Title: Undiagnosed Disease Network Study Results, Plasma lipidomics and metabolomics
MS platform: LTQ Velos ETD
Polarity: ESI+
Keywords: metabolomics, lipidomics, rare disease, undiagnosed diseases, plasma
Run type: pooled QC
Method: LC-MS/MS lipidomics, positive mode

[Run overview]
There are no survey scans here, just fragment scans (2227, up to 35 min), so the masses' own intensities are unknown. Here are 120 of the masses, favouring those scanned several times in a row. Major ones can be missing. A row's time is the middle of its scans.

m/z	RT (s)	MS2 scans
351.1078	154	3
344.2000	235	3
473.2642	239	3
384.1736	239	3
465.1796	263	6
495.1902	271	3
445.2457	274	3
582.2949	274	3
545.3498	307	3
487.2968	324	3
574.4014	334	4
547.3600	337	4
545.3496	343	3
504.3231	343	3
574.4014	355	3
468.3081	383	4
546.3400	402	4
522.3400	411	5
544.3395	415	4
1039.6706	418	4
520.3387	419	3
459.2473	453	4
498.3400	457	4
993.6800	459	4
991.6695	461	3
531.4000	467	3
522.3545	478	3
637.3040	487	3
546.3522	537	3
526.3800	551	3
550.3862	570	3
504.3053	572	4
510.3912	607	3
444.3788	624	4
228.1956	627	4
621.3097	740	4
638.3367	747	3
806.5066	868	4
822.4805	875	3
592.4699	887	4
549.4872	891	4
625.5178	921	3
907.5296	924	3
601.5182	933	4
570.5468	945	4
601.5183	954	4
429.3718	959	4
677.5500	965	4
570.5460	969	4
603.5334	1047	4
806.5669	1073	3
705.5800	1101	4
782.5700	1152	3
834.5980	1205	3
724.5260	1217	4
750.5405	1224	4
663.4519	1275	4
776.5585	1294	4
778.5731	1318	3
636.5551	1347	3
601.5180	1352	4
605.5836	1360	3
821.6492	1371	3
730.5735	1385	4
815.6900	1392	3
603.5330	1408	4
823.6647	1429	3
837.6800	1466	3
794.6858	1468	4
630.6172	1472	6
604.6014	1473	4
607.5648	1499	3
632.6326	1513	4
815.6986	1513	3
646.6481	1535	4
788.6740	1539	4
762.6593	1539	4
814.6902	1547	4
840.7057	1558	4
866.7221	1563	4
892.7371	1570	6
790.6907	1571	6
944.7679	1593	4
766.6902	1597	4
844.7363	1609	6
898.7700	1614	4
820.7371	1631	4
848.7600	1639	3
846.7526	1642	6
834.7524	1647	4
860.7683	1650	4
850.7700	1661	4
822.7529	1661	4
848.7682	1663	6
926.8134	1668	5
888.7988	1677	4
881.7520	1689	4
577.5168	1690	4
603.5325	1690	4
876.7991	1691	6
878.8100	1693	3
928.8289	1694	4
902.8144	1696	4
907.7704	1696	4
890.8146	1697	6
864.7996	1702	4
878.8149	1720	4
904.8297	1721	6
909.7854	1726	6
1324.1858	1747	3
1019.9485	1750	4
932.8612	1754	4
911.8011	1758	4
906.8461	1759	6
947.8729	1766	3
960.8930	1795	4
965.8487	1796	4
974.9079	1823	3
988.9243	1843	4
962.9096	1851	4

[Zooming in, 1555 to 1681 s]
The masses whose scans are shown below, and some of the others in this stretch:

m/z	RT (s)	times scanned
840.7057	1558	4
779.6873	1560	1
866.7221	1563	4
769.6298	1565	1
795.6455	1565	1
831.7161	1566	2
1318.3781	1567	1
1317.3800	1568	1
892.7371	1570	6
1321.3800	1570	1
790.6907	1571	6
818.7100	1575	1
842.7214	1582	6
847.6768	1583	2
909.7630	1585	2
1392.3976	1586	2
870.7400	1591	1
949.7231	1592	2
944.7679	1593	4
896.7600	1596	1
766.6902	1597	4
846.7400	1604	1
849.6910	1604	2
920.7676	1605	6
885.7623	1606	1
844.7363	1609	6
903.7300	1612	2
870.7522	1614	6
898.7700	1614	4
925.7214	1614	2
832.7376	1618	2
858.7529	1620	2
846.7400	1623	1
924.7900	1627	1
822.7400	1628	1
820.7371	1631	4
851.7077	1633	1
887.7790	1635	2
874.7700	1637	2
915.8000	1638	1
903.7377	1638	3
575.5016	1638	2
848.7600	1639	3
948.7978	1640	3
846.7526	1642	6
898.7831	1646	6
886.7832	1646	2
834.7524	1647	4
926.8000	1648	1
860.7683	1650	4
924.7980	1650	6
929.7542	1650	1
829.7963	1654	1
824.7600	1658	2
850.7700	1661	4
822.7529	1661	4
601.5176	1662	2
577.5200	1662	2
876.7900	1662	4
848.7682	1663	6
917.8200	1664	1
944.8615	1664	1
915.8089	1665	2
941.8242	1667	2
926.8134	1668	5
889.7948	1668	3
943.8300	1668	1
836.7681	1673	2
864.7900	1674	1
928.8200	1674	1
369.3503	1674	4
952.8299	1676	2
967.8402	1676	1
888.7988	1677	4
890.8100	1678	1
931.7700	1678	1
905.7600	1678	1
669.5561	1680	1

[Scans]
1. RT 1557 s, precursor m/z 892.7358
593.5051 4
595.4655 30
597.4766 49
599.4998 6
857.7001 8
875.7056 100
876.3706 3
Ion formula C57H98NO6+; adduct and structure open.

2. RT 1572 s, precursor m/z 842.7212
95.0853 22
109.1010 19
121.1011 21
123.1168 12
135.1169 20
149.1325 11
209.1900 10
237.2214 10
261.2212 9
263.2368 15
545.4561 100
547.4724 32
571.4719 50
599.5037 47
triacylglycerol; TG 50:5; C53H92O6; [M+NH4]+.
Peaks: 95.0853 C7H11+ | 109.1010 C8H13+ | 121.1011 C9H13+ | 123.1168 C9H15+ | 135.1169 C10H15+ | 149.1325 C11H17+ | 209.1900 C14H25O+ | 237.2214 C16H29O+ | 261.2212 C18H29O+ | 263.2368 C18H31O+ | 545.4561 C35H61O4+ | 547.4724 C35H63O4+ | 571.4719 C37H63O4+ | 599.5037 C39H67O4+

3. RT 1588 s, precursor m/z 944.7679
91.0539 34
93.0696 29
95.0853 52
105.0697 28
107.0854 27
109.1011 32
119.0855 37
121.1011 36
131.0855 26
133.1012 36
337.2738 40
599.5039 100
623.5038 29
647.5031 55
triacylglycerol; TG 58:10; C61H98O6; [M+NH4]+.
Peaks: 91.0539 C7H7+ | 93.0696 C7H9+ | 95.0853 C7H11+ | 105.0697 C8H9+ | 107.0854 C8H11+ | 109.1011 C8H13+ | 119.0855 C9H11+ | 121.1011 C9H13+ | 131.0855 C10H11+ | 133.1012 C10H13+ | 337.2738 C21H37O3+ | 599.5039 C39H67O4+ | 623.5038 C41H67O4+ | 647.5031 C43H67O4+

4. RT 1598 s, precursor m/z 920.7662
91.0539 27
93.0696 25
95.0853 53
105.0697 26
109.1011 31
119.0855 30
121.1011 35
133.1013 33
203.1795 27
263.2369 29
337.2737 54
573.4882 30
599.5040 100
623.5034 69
triacylglycerol; TG 56:8; C59H98O6; [M+NH4]+. Sum composition; the individual chains are not resolved.
Peaks: 91.0539 C7H7+ | 93.0696 C7H9+ | 95.0853 C7H11+ | 105.0697 C8H9+ | 109.1011 C8H13+ | 119.0855 C9H11+ | 121.1011 C9H13+ | 133.1013 C10H13+ | 203.1795 C15H23+ | 263.2369 C18H31O+ | 337.2737 C21H37O3+ | 573.4882 C37H65O4+ | 599.5040 C39H67O4+ | 623.5034 C41H67O4+

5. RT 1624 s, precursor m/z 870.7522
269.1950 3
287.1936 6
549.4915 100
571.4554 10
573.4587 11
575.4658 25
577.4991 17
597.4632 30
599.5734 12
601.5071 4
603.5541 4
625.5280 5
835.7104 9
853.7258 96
Ion formula C55H100NO6+; adduct and structure open. (p = 1.00). Class: Glycerolipids.
Peaks: 549.4915 C38H63NO+• | 575.4658 C36H63O5+ | 853.7258 C55H97O6+

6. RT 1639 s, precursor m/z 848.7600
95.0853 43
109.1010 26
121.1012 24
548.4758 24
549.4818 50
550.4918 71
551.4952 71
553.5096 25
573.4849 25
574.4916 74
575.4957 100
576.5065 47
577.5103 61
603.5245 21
Ion formula C53H100NO6+; adduct and structure open. What was isolated is the M+2 isotope of that ion.

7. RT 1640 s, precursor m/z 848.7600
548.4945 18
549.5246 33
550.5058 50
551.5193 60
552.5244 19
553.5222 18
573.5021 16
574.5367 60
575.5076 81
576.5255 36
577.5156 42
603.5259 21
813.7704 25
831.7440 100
Ion formula C53H100NO6+; adduct and structure open. What was isolated is the M+2 isotope of that ion.

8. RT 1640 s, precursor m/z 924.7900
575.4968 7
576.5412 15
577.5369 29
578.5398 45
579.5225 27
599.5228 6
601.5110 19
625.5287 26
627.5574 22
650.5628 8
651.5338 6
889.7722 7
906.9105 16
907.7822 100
Tentative composition C59H104NO6+. What was isolated is the M+2 isotope of that ion.

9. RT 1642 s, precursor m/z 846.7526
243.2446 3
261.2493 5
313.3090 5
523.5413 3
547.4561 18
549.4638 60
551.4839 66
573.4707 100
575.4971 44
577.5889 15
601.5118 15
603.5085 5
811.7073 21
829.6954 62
Ion formula C53H100NO6+; adduct and structure open. Some main peaks are unassigned, so the spectrum may be mixed.

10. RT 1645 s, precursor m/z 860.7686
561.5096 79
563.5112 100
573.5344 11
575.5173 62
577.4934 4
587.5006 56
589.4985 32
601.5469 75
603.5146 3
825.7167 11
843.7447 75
Ion formula C54H102NO6+; adduct and structure open.

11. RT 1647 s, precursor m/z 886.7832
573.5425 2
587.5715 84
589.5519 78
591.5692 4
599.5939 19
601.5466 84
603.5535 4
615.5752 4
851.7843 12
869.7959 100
Tentative composition C56H104NO6+. This scan alone may not settle the call.

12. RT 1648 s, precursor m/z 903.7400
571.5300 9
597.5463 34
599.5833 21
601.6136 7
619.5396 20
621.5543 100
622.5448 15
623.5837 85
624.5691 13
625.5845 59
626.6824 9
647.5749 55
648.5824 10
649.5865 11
Tentative composition C57H100NaO6+. This scan alone may not settle the call.

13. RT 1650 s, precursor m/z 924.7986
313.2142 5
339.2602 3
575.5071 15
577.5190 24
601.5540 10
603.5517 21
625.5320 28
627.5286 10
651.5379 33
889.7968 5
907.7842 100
Ion formula C59H106NO6+; adduct and structure open. This scan alone may not settle the call.

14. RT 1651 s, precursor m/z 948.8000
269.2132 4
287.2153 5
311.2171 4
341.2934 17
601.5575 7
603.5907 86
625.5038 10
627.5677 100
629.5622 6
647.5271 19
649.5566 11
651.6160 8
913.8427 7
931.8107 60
Tentative composition C61H106NO6+.

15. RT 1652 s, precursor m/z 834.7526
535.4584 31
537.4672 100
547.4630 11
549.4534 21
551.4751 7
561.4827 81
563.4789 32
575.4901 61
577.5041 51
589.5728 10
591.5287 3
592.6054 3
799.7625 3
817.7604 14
Ion formula C52H100NO6+; adduct and structure open. This scan alone may not settle the call.

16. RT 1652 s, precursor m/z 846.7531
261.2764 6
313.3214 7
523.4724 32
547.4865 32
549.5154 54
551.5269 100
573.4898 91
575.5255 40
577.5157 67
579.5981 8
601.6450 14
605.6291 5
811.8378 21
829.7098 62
Ion formula C53H100NO6+; adduct and structure open.

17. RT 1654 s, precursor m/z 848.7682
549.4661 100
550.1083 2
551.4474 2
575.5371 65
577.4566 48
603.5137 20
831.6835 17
Tentative composition C53H102NO6+. This scan alone may not settle the call. Some main peaks are unassigned, so the spectrum may be mixed.

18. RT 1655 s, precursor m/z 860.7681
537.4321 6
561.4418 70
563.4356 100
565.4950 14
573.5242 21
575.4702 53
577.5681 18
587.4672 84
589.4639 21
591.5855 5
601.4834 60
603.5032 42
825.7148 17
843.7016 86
Tentative composition C54H102NO6+.

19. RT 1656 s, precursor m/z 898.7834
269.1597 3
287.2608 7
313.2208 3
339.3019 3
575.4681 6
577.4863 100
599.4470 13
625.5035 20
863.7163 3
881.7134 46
Tentative composition C57H104NO6+.

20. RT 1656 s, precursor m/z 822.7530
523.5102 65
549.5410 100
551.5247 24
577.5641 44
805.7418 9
Tentative composition C51H100NO6+. This scan alone may not settle the call.

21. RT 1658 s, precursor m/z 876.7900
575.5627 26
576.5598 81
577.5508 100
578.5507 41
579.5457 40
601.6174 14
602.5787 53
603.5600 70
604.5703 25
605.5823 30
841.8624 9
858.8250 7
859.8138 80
Tentative composition C55H104NO6+. What was isolated is the M+2 isotope of that ion.

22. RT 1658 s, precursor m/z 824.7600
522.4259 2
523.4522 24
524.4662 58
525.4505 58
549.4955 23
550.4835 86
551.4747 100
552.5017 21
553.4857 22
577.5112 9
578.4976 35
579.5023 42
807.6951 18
Tentative composition C51H100NO6+. What was isolated is the M+2 isotope of that ion.

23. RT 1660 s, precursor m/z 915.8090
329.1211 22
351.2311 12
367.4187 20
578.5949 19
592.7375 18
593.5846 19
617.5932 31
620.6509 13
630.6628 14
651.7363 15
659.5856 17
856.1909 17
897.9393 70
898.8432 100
Tentative composition C57H107N2O6+. This ion alone may not settle the call.

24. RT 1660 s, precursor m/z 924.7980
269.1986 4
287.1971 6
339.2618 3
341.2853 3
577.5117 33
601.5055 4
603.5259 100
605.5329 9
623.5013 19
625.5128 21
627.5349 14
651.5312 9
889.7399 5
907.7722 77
Ion formula C59H106NO6+; adduct and structure open. This scan alone may not settle the call.

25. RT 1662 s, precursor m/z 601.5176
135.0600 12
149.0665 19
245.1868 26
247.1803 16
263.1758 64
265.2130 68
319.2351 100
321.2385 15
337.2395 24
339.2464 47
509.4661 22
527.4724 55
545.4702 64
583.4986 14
Tentative composition C39H69O4+. This scan alone may not settle the call. Some main peaks are unassigned, so the spectrum may be mixed.

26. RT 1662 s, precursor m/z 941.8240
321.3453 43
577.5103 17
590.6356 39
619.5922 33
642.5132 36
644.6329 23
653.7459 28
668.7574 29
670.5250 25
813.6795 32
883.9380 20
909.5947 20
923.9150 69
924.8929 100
Tentative composition C59H109N2O6+. This ion alone may not settle the call.

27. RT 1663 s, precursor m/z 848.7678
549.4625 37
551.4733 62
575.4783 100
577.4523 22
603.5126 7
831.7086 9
Tentative composition C53H102NO6+. This scan alone may not settle the call. Some main peaks are unassigned, so the spectrum may be mixed.

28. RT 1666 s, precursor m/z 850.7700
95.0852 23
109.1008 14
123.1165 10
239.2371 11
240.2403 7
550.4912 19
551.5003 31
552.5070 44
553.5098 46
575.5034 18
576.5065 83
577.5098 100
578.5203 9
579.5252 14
Small ions: 123.1165 C9H15+, 109.1008 C8H13+, 95.0852 C7H11+.

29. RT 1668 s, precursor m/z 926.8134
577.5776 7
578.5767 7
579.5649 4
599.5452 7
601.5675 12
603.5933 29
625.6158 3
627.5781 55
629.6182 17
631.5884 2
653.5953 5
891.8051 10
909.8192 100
Ion formula C59H108NO6+; adduct and structure open. This scan alone may not settle the call.

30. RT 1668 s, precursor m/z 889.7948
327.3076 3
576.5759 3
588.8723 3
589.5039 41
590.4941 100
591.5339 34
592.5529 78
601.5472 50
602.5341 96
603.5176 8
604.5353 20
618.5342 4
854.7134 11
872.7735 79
Tentative composition C55H105N2O6+. This ion alone may not settle the call.

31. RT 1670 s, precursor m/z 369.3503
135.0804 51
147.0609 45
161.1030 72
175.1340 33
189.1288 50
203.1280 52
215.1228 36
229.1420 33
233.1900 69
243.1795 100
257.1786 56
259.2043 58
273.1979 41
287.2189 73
Ion formula C27H45+; adduct and structure open. This scan alone may not settle the call. Some main peaks are unassigned, so the spectrum may be mixed.

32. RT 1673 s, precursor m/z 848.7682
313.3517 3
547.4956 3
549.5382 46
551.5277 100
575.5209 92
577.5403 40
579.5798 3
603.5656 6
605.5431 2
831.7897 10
Ion formula C53H102NO6+; adduct and structure open. (p = 0.95) Class: Glycerolipids. This scan alone may not settle the call.

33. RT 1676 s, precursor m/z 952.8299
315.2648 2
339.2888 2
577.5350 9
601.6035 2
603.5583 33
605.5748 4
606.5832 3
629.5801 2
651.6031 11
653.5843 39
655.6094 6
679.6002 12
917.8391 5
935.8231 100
Tentative composition C61H110NO6+. This scan alone may not settle the call.

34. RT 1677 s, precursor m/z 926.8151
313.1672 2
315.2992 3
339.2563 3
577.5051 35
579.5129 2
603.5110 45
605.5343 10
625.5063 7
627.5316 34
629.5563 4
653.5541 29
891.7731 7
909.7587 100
Ion formula C59H108NO6+; adduct and structure open. Some main peaks are unassigned, so the spectrum may be mixed.

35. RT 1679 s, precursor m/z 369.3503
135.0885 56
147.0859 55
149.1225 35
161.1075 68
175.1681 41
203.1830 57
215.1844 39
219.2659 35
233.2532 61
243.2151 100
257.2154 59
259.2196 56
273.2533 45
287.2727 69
Tentative composition C27H45+. This scan alone may not settle the call. Some main peaks are unassigned, so the spectrum may be mixed.

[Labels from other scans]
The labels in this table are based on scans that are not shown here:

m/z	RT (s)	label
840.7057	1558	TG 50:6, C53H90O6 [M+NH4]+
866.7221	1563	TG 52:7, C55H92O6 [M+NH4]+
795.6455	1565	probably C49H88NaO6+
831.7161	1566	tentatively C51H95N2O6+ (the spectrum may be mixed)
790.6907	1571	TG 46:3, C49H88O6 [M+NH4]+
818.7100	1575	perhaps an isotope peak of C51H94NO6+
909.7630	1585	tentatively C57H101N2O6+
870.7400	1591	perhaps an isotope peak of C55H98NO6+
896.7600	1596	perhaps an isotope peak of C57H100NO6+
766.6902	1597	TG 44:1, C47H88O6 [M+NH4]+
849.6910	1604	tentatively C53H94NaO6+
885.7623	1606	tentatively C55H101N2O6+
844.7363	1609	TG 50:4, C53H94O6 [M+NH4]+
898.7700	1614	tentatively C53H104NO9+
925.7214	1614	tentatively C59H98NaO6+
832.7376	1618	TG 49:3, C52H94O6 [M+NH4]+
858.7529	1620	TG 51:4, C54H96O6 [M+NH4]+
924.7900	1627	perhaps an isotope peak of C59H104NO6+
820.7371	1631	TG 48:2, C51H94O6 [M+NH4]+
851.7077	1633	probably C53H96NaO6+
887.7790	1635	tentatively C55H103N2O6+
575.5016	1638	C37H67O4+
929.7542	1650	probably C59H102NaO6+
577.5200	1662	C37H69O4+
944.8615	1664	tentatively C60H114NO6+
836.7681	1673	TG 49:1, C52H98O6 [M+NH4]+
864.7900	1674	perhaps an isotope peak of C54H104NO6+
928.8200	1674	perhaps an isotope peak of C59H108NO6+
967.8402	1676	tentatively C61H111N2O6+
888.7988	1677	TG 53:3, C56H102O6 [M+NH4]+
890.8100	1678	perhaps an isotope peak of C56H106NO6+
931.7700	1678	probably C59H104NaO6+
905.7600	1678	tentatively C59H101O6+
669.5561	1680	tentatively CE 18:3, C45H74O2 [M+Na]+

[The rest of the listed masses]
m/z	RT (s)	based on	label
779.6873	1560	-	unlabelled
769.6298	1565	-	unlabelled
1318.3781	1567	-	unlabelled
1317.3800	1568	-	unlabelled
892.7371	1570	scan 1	probably C57H98NO6+
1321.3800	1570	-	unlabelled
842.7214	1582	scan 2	TG 50:5, C53H92O6 [M+NH4]+
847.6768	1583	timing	probably [M+Na]+ of the molecule that gives 842.7214 (TG 50:5)
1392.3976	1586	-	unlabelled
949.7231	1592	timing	probably [M+Na]+ of the molecule that gives 944.7679 (TG 58:10)
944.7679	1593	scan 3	TG 58:10, C61H98O6 [M+NH4]+
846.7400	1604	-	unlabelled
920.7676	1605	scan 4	TG 56:8, C59H98O6 [M+NH4]+
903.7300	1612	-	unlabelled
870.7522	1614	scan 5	C55H100NO6+
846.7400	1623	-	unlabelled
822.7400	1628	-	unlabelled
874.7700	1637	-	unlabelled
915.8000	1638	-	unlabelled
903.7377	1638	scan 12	tentatively C57H100NaO6+
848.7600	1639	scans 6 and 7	perhaps an isotope peak of C53H100NO6+
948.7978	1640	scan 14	tentatively C61H106NO6+
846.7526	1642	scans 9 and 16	probably C53H100NO6+ (the spectrum may be mixed)
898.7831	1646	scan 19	tentatively C57H104NO6+
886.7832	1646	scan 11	tentatively C56H104NO6+
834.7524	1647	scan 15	probably C52H100NO6+
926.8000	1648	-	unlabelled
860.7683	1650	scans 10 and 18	probably C54H102NO6+
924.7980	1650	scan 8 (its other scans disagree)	perhaps an isotope peak of C59H104NO6+
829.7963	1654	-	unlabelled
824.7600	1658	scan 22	perhaps an isotope peak of C51H100NO6+
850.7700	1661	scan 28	unlabelled
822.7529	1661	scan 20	tentatively C51H100NO6+
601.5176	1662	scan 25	tentatively C39H69O4+ (the spectrum may be mixed)
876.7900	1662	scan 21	perhaps an isotope peak of C55H104NO6+
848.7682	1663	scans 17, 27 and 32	tentatively C53H102NO6+ (the spectrum may be mixed)
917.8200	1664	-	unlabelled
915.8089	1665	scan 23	tentatively C57H107N2O6+
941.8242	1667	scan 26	tentatively C59H109N2O6+
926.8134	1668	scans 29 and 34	probably C59H108NO6+
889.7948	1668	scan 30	tentatively C55H105N2O6+
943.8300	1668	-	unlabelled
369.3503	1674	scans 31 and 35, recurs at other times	probably C27H45+ (the spectrum may be mixed) (perhaps background, or a peak's tail)
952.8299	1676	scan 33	tentatively C61H110NO6+

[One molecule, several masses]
- At 1582 s, 2 masses probably come from one molecule, TG 50:5 (C53H92O6): 842.7214 [M+NH4]+ and 847.6768 [M+Na]+.
- At 1593 s, 2 masses probably come from one molecule, TG 58:10 (C61H98O6): 944.7679 [M+NH4]+ and 949.7231 [M+Na]+.